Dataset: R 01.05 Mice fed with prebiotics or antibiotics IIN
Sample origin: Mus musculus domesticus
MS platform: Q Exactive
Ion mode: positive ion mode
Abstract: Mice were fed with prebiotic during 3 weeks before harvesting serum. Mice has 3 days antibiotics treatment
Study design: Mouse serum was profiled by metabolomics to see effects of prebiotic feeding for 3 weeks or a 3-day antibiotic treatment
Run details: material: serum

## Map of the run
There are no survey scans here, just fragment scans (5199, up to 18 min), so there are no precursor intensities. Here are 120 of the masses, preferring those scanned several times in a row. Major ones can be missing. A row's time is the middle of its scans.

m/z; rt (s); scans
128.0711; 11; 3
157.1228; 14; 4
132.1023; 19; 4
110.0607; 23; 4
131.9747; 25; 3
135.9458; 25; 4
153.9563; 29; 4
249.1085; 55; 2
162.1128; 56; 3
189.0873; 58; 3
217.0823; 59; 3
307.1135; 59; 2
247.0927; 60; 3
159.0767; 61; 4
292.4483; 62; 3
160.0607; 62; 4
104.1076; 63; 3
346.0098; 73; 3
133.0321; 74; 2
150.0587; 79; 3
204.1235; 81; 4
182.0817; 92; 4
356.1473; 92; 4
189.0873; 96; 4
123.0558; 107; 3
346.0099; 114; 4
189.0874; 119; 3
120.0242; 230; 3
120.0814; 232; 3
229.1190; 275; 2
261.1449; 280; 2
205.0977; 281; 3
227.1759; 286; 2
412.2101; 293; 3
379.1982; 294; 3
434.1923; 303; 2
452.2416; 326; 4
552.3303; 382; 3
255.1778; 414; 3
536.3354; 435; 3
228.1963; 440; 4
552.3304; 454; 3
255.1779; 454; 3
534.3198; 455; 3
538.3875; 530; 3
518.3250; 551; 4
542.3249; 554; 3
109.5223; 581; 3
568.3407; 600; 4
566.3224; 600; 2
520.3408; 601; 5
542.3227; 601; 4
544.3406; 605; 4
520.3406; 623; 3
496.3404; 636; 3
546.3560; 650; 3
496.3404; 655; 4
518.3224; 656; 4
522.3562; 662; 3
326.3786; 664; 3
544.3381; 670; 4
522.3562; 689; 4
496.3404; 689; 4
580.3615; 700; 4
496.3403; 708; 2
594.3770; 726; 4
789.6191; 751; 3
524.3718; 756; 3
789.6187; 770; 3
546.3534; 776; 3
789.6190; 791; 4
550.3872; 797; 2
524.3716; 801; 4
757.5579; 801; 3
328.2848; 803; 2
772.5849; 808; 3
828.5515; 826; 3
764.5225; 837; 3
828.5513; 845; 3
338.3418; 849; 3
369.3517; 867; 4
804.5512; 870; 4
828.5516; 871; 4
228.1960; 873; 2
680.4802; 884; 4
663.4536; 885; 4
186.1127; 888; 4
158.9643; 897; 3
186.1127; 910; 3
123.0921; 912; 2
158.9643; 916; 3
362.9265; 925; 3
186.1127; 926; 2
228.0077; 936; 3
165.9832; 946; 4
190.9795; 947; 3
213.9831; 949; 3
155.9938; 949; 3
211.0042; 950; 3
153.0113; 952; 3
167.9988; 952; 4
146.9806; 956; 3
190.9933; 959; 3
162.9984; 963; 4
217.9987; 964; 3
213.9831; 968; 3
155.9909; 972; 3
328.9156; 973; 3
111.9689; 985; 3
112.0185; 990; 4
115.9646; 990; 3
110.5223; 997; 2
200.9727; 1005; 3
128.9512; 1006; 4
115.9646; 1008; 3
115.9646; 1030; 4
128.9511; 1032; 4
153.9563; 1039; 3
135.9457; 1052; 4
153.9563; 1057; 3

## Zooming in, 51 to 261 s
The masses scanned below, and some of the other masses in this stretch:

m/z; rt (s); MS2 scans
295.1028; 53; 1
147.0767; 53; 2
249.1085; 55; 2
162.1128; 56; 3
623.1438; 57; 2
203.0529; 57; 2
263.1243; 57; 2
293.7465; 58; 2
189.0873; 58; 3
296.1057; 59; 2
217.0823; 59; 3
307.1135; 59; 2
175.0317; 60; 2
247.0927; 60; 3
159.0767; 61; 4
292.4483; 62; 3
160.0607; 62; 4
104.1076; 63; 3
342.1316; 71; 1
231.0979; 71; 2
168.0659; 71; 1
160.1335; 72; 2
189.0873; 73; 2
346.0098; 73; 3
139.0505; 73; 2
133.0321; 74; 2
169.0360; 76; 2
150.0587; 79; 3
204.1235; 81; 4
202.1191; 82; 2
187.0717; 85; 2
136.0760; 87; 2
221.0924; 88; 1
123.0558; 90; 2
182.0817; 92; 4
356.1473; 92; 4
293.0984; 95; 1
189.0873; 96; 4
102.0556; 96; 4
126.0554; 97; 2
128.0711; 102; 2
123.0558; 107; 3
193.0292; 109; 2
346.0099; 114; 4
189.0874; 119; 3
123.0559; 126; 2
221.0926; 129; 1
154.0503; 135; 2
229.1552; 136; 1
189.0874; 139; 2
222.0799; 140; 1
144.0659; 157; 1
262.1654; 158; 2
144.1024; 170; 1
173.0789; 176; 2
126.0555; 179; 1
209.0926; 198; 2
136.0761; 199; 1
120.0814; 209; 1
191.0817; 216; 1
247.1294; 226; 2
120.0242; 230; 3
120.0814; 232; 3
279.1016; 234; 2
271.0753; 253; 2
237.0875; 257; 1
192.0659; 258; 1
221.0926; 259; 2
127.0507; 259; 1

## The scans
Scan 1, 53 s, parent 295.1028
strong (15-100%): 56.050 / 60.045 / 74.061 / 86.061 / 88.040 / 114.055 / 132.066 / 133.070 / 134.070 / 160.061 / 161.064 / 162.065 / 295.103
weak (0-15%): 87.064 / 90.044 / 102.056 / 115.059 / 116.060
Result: Fragments with one fitting formula: 132.066 C5H10NO3+, 114.055 C5H8NO2+, 102.056 C4H8NO2+, 88.040 C3H6NO2+, 86.061 C4H8NO+, 74.061 C3H8NO+, 60.045 C2H6NO+, 56.050 C3H6N+. Formula: undetermined. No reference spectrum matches.

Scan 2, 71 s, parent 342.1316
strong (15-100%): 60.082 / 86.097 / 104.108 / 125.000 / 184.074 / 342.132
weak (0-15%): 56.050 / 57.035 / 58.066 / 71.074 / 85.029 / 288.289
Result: Ion C12H25NO8P+, likely [M+H]+ of C12H24NO8P; structure open. Confidence 0.82. Class: Glycerophospholipids.
Structure candidates, most likely first:
CC(=O)OCC(COP(=O)([O-])OCC[N+](C)(C)C)OC(C)=O as [M+H]+: 0.48
CC(=O)OC(C)C(=O)OCCOP(=O)(O)OCC[N+](C)(C)C as [M+H]+: 0.06
something else: 0.46
Assigned peaks:
56.050: C3H6N+
57.035: C3H5O+
58.066: C3H8N+
60.082: C3H10N+
85.029: C4H5O2+
86.097: C5H12N+
104.108: C5H14NO+
125.000: C2H6O4P+
184.074: C5H15NO4P+
342.132: precursor

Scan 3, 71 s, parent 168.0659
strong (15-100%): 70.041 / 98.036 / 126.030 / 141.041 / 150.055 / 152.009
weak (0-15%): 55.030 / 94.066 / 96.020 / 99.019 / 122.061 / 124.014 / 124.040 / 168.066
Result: The ion is C8H10NO3+. This ion alone may not settle the call.

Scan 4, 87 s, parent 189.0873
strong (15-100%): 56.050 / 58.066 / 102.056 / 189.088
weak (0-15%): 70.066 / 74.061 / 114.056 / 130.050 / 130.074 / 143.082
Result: The ion is C7H13N2O4+. Confidence 1.00. Class: Carboxylic acids and derivatives. Possibly formed in the source.
Assigned peaks:
56.050: C3H6N+
58.066: C3H8N+
70.066: C4H8N+
74.061: C3H8NO+
102.056: C4H8NO2+ (loss of C3H5NO2)
189.088: precursor

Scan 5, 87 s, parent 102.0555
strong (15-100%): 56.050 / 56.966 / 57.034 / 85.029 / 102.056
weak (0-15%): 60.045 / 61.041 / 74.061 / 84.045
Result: The ion is C4H8NO2+. Possibly formed in the source. Confidence 0.92.
Assigned peaks:
56.050: C3H6N+ (loss of CH2O2)
57.034: C3H5O+ (loss of CH3NO)
60.045: C2H6NO+ (loss of C2H2O)
74.061: C3H8NO+ (loss of CO)
84.045: C4H6NO+ (loss of H2O)
85.029: C4H5O2+ (loss of NH3)
102.056: precursor

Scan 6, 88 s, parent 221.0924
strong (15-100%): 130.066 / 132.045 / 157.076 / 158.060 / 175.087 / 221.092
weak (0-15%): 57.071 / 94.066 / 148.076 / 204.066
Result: Ion C11H13N2O3+, likely [M+H]+ of C11H12N2O3; structure open. Confidence 0.96.
Structure candidates for C11H12N2O3 [M+H]+, most likely first:
Oxindolylalanine, NC(CC1C(=O)Nc2ccccc21)C(=O)O: 0.38
O=C(O)C1CC2c3ccccc3NOC2N1: 0.04
2-(3-amino-2-oxo-3,4-dihydro-1H-quinolin-4-yl)acetic acid, NC1C(=O)Nc2ccccc2C1CC(=O)O: 0.04
O=C(O)C1CC2(O)c3ccccc3NC2N1: 0.03
something else: 0.51
Assigned peaks:
94.066: C6H8N+
130.066: C9H8N+ (loss of C2H5NO3)
132.045: C8H6NO+ (loss of C3H7NO2)
148.076: C9H10NO+ (loss of C2H3NO2)
157.076: C10H9N2+ (loss of CH2O2 + H2O)
158.060: C10H8NO+ (loss of CH5NO2)
175.087: C10H11N2O+ (loss of CH2O2)
221.092: precursor

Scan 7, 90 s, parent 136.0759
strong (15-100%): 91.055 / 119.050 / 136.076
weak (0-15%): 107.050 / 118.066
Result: The ion is C8H10NO+. Possibly formed in the source. Confidence 1.00.
Assigned peaks:
91.055: C7H7+ (loss of CH3NO)
118.066: C8H8N+ (loss of H2O)
119.050: C8H7O+ (loss of NH3)
136.076: precursor

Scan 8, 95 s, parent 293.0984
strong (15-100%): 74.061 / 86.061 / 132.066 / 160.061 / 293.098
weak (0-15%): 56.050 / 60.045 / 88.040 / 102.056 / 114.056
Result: Level 2: EDTA | C10H16N2O8 | [M+H]+ | O=C(O)CN(CCN(CC(=O)O)CC(=O)O)CC(=O)O. Compound class: Organic acids and derivatives > Carboxylic acids and derivatives.
Assigned peaks:
56.050: C3H6N+
60.045: C2H6NO+
74.061: C3H8NO+
86.061: C4H8NO+
88.040: C3H6NO2+
102.056: C4H8NO2+
114.056: C5H8NO2+
132.066: C5H10NO3+
160.061: C6H10NO4+ (piece *CCN(CC(=O)O)CC(=O)O)
293.098: precursor

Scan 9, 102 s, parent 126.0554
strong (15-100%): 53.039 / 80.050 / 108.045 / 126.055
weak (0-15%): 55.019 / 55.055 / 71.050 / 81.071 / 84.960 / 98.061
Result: Ion C6H8NO2+, likely [M+H]+ of C6H7NO2; structure open. Confidence 0.96.
Structure candidates for C6H7NO2 [M+H]+, most likely first:
4-Aminocatechol, Nc1ccc(O)c(O)c1: 0.18
4-aminobenzene-1,3-diol, Nc1ccc(O)cc1O: 0.09
3-iminocyclohexane-1,2-dione, N=C1CCCC(=O)C1=O: 0.05
2-aminobenzene-1,3-diol, Nc1c(O)cccc1O: 0.05
aminohydroquinone, Nc1cc(O)ccc1O: 0.04
something else: 0.59
Assigned peaks:
53.039: C4H5+ (loss of C2H3NO2)
55.019: C3H3O+ (loss of C3H5NO)
55.055: C4H7+ (loss of C2HNO2)
71.050: C4H7O+ (loss of C2HNO)
80.050: C5H6N+ (loss of CH2O2)
98.061: C5H8NO+ (loss of CO)
108.045: C6H6NO+ (loss of H2O)
126.055: precursor

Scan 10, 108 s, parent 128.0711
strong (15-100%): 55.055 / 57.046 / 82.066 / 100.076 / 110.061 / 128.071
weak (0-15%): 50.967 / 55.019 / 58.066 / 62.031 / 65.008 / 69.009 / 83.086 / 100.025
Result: The ion is C6H10NO2+. Confidence 1.00.
Assigned peaks:
55.019: C3H3O+ (loss of C3H7NO)
55.055: C4H7+ (loss of C2H3NO2)
58.066: C3H8N+ (loss of C3H2O2)
82.066: C5H8N+ (loss of CH2O2)
100.076: C5H10NO+ (loss of CO)
110.061: C6H8NO+ (loss of H2O)
128.071: precursor

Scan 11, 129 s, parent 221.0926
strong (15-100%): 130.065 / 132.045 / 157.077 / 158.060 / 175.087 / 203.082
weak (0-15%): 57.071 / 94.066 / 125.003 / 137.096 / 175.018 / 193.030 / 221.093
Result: Ion C11H13N2O3+, likely [M+H]+ of C11H12N2O3; structure open. Confidence 0.94.
Structure candidates for C11H12N2O3 [M+H]+, most likely first:
Oxindolylalanine, NC(CC1C(=O)Nc2ccccc21)C(=O)O: 0.37
O=C(O)C1CC2c3ccccc3NOC2N1: 0.04
2-(3-amino-2-oxo-3,4-dihydro-1H-quinolin-4-yl)acetic acid, NC1C(=O)Nc2ccccc2C1CC(=O)O: 0.04
O=C(O)C1CC2(O)c3ccccc3NC2N1: 0.03
something else: 0.52
Assigned peaks:
57.071: C4H9+
94.066: C6H8N+
130.065: C9H8N+ (loss of C2H5NO3)
132.045: C8H6NO+ (loss of C3H7NO2)
157.077: C10H9N2+ (loss of CH2O2 + H2O)
158.060: C10H8NO+ (loss of CH5NO2)
175.087: C10H11N2O+ (loss of CH2O2)
203.082: C11H11N2O2+ (loss of H2O)
221.093: precursor

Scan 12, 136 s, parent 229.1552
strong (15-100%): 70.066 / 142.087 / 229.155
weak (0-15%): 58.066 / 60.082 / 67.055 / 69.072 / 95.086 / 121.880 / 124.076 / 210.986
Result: The ion is C11H21N2O3+. Confidence 0.99. Class: Carboxylic acids and derivatives.
Assigned peaks:
58.066: C3H8N+
60.082: C3H10N+
67.055: C5H7+
70.066: C4H8N+
95.086: C7H11+
124.076: C7H10NO+
142.087: C7H12NO2+ (loss of C4H9NO)
229.155: precursor

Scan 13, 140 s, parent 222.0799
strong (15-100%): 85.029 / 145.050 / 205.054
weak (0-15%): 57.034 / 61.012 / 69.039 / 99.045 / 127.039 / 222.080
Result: The ion is C8H16NO4S+. Confidence 0.97.
Assigned peaks:
57.034: C3H5O+
85.029: C4H5O2+
99.045: C5H7O2+
127.039: C6H7O3+
145.050: C6H9O4+ (loss of C2H7NS)
205.054: C8H13O4S+ (loss of NH3)
222.080: precursor

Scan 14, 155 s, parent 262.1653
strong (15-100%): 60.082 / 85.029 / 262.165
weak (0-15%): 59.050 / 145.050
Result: Fragments are those of a acylcarnitine. Mass fits CAR 5:0;O, C12H23NO5, as [M+H]+.
Assigned peaks:
59.050: C3H7O+
60.082: C3H10N+
85.029: C4H5O2+
145.050: C6H9O4+
262.165: precursor

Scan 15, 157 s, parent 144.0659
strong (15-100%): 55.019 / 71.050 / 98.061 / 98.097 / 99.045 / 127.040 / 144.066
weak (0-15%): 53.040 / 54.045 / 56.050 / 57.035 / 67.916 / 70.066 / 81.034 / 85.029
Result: The ion is C6H10NO3+. Confidence 1.00.
Assigned peaks:
53.040: C4H5+ (loss of C2H5NO3)
55.019: C3H3O+ (loss of C3H7NO2)
56.050: C3H6N+ (loss of C3H4O3)
57.035: C3H5O+ (loss of C3H5NO2)
70.066: C4H8N+ (loss of C2H2O3)
71.050: C4H7O+ (loss of C2H3NO2)
81.034: C5H5O+ (loss of CH5NO2)
85.029: C4H5O2+ (loss of C2H5NO)
98.061: C5H8NO+ (loss of CH2O2)
99.045: C5H7O2+ (loss of CH3NO)
127.040: C6H7O3+ (loss of NH3)
144.066: precursor

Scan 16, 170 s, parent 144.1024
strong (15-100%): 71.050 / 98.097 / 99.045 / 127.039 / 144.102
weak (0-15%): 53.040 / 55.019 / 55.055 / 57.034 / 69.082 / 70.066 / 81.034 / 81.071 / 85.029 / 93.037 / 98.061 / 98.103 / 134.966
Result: The ion is C7H14NO2+. Confidence 1.00.
Assigned peaks:
53.040: C4H5+ (loss of C3H9NO2)
55.019: C3H3O+ (loss of C4H11NO)
55.055: C4H7+ (loss of C3H7NO2)
57.034: C3H5O+ (loss of C4H9NO)
70.066: C4H8N+ (loss of C3H6O2)
71.050: C4H7O+ (loss of C3H7NO)
81.034: C5H5O+
81.071: C6H9+ (loss of CH5NO2)
85.029: C4H5O2+ (loss of C3H9N)
98.061: C5H8NO+ (loss of C2H6O)
98.097: C6H12N+ (loss of CH2O2)
99.045: C5H7O2+ (loss of C2H7N)
144.102: precursor

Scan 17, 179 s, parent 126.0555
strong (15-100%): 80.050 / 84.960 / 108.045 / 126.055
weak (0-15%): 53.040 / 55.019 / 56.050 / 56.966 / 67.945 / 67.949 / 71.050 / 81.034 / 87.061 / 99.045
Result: Ion C6H8NO2+, likely [M+H]+ of C6H7NO2; structure open. Confidence 0.96.
Structure candidates for C6H7NO2 [M+H]+, most likely first:
4-Aminocatechol, Nc1ccc(O)c(O)c1: 0.18
4-aminobenzene-1,3-diol, Nc1ccc(O)cc1O: 0.09
3-iminocyclohexane-1,2-dione, N=C1CCCC(=O)C1=O: 0.05
2-aminobenzene-1,3-diol, Nc1c(O)cccc1O: 0.05
aminohydroquinone, Nc1cc(O)ccc1O: 0.04
something else: 0.59
Assigned peaks:
53.040: C4H5+ (loss of C2H3NO2)
55.019: C3H3O+ (loss of C3H5NO)
56.050: C3H6N+ (loss of C3H2O2)
71.050: C4H7O+ (loss of C2HNO)
80.050: C5H6N+ (loss of CH2O2)
81.034: C5H5O+ (loss of CH3NO)
99.045: C5H7O2+ (loss of HCN)
108.045: C6H6NO+ (loss of H2O)
126.055: precursor

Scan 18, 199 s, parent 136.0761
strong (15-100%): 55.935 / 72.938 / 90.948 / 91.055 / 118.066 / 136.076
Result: The ion is C8H10NO+. Possibly formed in the source. Confidence 1.00.
Assigned peaks:
91.055: C7H7+ (loss of CH3NO)
118.066: C8H8N+ (loss of H2O)
136.076: precursor

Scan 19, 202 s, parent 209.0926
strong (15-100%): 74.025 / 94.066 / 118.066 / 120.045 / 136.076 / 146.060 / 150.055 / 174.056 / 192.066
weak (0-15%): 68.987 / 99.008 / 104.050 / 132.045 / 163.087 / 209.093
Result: [M+H]+, C10H12N2O3, c1ccc(N)c(C(=O)CC(N)C(=O)O)c1, Kynurenine [level 2]. Belongs to Organic oxygen compounds > Organooxygen compounds.
Assigned peaks:
74.025: C2H4NO2+
94.066: C6H8N+ (piece *c1ccccc1N)
99.008: C4H3O3+
104.050: C7H6N+
118.066: C8H8N+ (loss of C2H5NO3)
120.045: C7H6NO+ (piece *C(=O)c1ccccc1N)
132.045: C8H6NO+ (loss of C2H7NO2)
136.076: C8H10NO+ (piece *CC(=O)c1ccccc1N)
146.060: C9H8NO+ (loss of CH5NO2)
150.055: C8H8NO2+ (loss of C2H5NO)
163.087: C9H11N2O+ (loss of CH2O2)
174.056: C10H8NO2+ (loss of H2O + NH3)
192.066: C10H10NO3+ (loss of NH3)
209.093: precursor

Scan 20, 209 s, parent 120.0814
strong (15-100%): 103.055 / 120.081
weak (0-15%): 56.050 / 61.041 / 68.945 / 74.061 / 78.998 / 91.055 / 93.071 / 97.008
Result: The ion is C8H10N+. Confidence 1.00.
Assigned peaks:
56.050: C3H6N+ (loss of C5H4)
91.055: C7H7+ (loss of CH3N)
93.071: C7H9+ (loss of HCN)
103.055: C8H7+ (loss of NH3)
120.081: precursor

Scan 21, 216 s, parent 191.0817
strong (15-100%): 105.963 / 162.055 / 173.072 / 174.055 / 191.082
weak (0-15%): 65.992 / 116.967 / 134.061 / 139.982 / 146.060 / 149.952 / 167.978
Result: The ion is C10H11N2O2+. Confidence 1.00.
Assigned peaks:
134.061: C8H8NO+ (loss of C2H3NO)
146.060: C9H8NO+ (loss of CH3NO)
162.055: C9H8NO2+ (loss of CH3N)
173.072: C10H9N2O+ (loss of H2O)
174.055: C10H8NO2+ (loss of NH3)
191.082: precursor

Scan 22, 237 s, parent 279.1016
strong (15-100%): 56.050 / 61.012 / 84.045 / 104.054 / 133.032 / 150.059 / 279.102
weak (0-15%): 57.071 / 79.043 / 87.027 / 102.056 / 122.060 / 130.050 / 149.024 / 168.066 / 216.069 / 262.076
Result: [M+H]+, C10H18N2O5S, CSCCC(N=C(O)CCC(N)C(=O)O)C(=O)O, gamma-Glutamylmethionine [level 2].
Assigned peaks:
56.050: C3H6N+
61.012: C2H5S+
84.045: C4H6NO+
87.027: C4H7S+
102.056: C4H8NO2+ (piece *CCC(N)C(=O)O)
104.054: C4H10NS+
130.050: C5H8NO3+
133.032: C5H9O2S+ (piece *C(CCSC)C(=O)O)
150.059: C5H12NO2S+
262.076: C10H16NO5S+ (loss of NH3)
279.102: precursor

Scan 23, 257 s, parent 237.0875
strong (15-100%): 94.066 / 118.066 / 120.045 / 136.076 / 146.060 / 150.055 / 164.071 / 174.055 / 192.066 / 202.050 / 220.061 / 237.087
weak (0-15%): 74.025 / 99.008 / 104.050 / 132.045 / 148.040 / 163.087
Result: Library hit: Formylkynurenine; C11H12N2O4; [M+H]+; NC(CC(=O)c1ccccc1NC=O)C(=O)O.
Assigned peaks:
74.025: C2H4NO2+
94.066: C6H8N+
99.008: C4H3O3+
104.050: C7H6N+
118.066: C8H8N+
120.045: C7H6NO+ (piece *c1ccccc1NC=O)
132.045: C8H6NO+
136.076: C8H10NO+
146.060: C9H8NO+ (loss of C2H5NO3)
148.040: C8H6NO2+ (piece *C(=O)c1ccccc1NC=O)
150.055: C8H8NO2+ (piece *C(=O)c1ccccc1NC=O)
163.087: C9H11N2O+ (loss of C2H2O3)
164.071: C9H10NO2+ (piece *CC(=O)c1ccccc1NC=O)
174.055: C10H8NO2+ (loss of CH5NO2)
192.066: C10H10NO3+ (loss of CH3NO)
202.050: C11H8NO3+ (loss of H2O + NH3)
220.061: C11H10NO4+ (loss of NH3)
237.087: precursor

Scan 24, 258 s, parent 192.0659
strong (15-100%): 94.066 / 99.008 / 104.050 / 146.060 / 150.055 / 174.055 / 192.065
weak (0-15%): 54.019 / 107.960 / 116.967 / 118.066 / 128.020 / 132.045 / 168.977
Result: The ion is C10H10NO3+. Possibly formed in the source. Confidence 1.00.
Assigned peaks:
94.066: C6H8N+ (loss of C4H2O3)
99.008: C4H3O3+ (loss of C6H7N)
104.050: C7H6N+ (loss of C3H4O3)
118.066: C8H8N+ (loss of C2H2O3)
132.045: C8H6NO+ (loss of C2H4O2)
146.060: C9H8NO+ (loss of CH2O2)
150.055: C8H8NO2+ (loss of C2H2O)
174.055: C10H8NO2+ (loss of H2O)
192.065: precursor

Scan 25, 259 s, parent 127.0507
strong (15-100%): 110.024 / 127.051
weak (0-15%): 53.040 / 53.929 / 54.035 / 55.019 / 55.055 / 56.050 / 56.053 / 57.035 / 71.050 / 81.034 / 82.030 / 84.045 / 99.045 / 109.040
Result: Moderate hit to Thymine, Cc1cnc(O)nc1O; C5H6N2O2 as [M+H]+. The formula is firmer than the structure.
Assigned peaks:
54.035: C3H4N+ (loss of C2H3NO2)
56.050: C3H6N+ (loss of C2HNO2)
82.030: C4H4NO+ (loss of CH3NO)
84.045: C4H6NO+ (loss of HNCO)
109.040: C5H5N2O+ (loss of H2O)
110.024: C5H4NO2+ (loss of NH3)
127.051: precursor

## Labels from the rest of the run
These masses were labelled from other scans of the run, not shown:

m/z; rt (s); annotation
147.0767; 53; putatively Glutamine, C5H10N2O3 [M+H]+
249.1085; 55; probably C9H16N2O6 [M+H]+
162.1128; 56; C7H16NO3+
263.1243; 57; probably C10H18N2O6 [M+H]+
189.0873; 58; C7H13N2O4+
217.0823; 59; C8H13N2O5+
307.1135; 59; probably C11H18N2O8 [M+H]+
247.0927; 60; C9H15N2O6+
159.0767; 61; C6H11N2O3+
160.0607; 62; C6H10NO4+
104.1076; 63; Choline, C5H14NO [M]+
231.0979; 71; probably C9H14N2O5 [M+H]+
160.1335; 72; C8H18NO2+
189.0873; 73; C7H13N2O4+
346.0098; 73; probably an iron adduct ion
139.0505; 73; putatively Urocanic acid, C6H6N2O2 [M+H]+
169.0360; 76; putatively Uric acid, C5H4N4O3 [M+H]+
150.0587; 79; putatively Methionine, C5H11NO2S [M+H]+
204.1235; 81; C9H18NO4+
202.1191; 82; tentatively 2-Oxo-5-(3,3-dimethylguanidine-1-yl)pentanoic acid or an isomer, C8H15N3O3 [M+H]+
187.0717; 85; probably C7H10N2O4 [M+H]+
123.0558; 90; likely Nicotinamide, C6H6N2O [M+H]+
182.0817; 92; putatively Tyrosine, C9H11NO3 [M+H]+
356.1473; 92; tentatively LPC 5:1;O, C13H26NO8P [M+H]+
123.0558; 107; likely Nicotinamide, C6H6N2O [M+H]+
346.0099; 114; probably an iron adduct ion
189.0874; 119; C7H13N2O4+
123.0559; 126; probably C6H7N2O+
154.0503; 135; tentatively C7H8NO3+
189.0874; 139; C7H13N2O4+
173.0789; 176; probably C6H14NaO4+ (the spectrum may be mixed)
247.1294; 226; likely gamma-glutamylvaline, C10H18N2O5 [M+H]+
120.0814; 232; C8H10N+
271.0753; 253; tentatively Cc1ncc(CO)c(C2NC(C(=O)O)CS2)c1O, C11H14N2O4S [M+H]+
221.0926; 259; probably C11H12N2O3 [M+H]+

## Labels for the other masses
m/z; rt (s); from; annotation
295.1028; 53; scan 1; unknown
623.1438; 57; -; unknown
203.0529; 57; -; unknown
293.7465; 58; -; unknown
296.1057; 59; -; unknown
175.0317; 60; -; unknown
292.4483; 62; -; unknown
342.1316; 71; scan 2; probably C12H24NO8P [M+H]+
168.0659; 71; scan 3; probably C8H10NO3+
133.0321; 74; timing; probably [M+H-NH3]+ of the molecule that gives 150.0587 (putatively Methionine)
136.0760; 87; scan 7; C8H10NO+
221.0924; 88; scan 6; probably C11H12N2O3 [M+H]+
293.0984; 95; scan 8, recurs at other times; putatively EDTA, C10H16N2O8 [M+H]+, usually a lab contaminant (perhaps background, or a peak's tail)
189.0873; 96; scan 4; C7H13N2O4+
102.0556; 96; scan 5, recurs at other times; C4H8NO2+ (perhaps background, or a peak's tail)
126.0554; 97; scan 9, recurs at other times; probably C6H7NO2 [M+H]+ (perhaps background, or a peak's tail)
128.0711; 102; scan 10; C6H10NO2+
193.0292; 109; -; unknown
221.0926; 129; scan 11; probably C11H12N2O3 [M+H]+
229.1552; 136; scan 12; C11H21N2O3+
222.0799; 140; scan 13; C8H16NO4S+
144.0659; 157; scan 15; C6H10NO3+
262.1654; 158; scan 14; CAR 5:0;O, C12H23NO5 [M+H]+
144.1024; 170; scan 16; C7H14NO2+
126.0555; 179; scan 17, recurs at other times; probably C6H7NO2 [M+H]+ (perhaps background, or a peak's tail)
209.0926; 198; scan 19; putatively Kynurenine, C10H12N2O3 [M+H]+
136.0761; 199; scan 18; C8H10NO+
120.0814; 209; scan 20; C8H10N+
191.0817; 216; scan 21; C10H11N2O2+
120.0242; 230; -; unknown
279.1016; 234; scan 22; putatively gamma-Glutamylmethionine, C10H18N2O5S [M+H]+
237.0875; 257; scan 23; putatively Formylkynurenine, C11H12N2O4 [M+H]+
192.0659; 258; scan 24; C10H10NO3+
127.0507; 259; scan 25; tentatively Thymine or an isomer, C5H6N2O2 [M+H]+

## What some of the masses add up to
- At 79 s, 2 masses probably come from one molecule, putatively Methionine (C5H11NO2S): 150.0587 [M+H]+ and 133.0321 [M+H-NH3]+.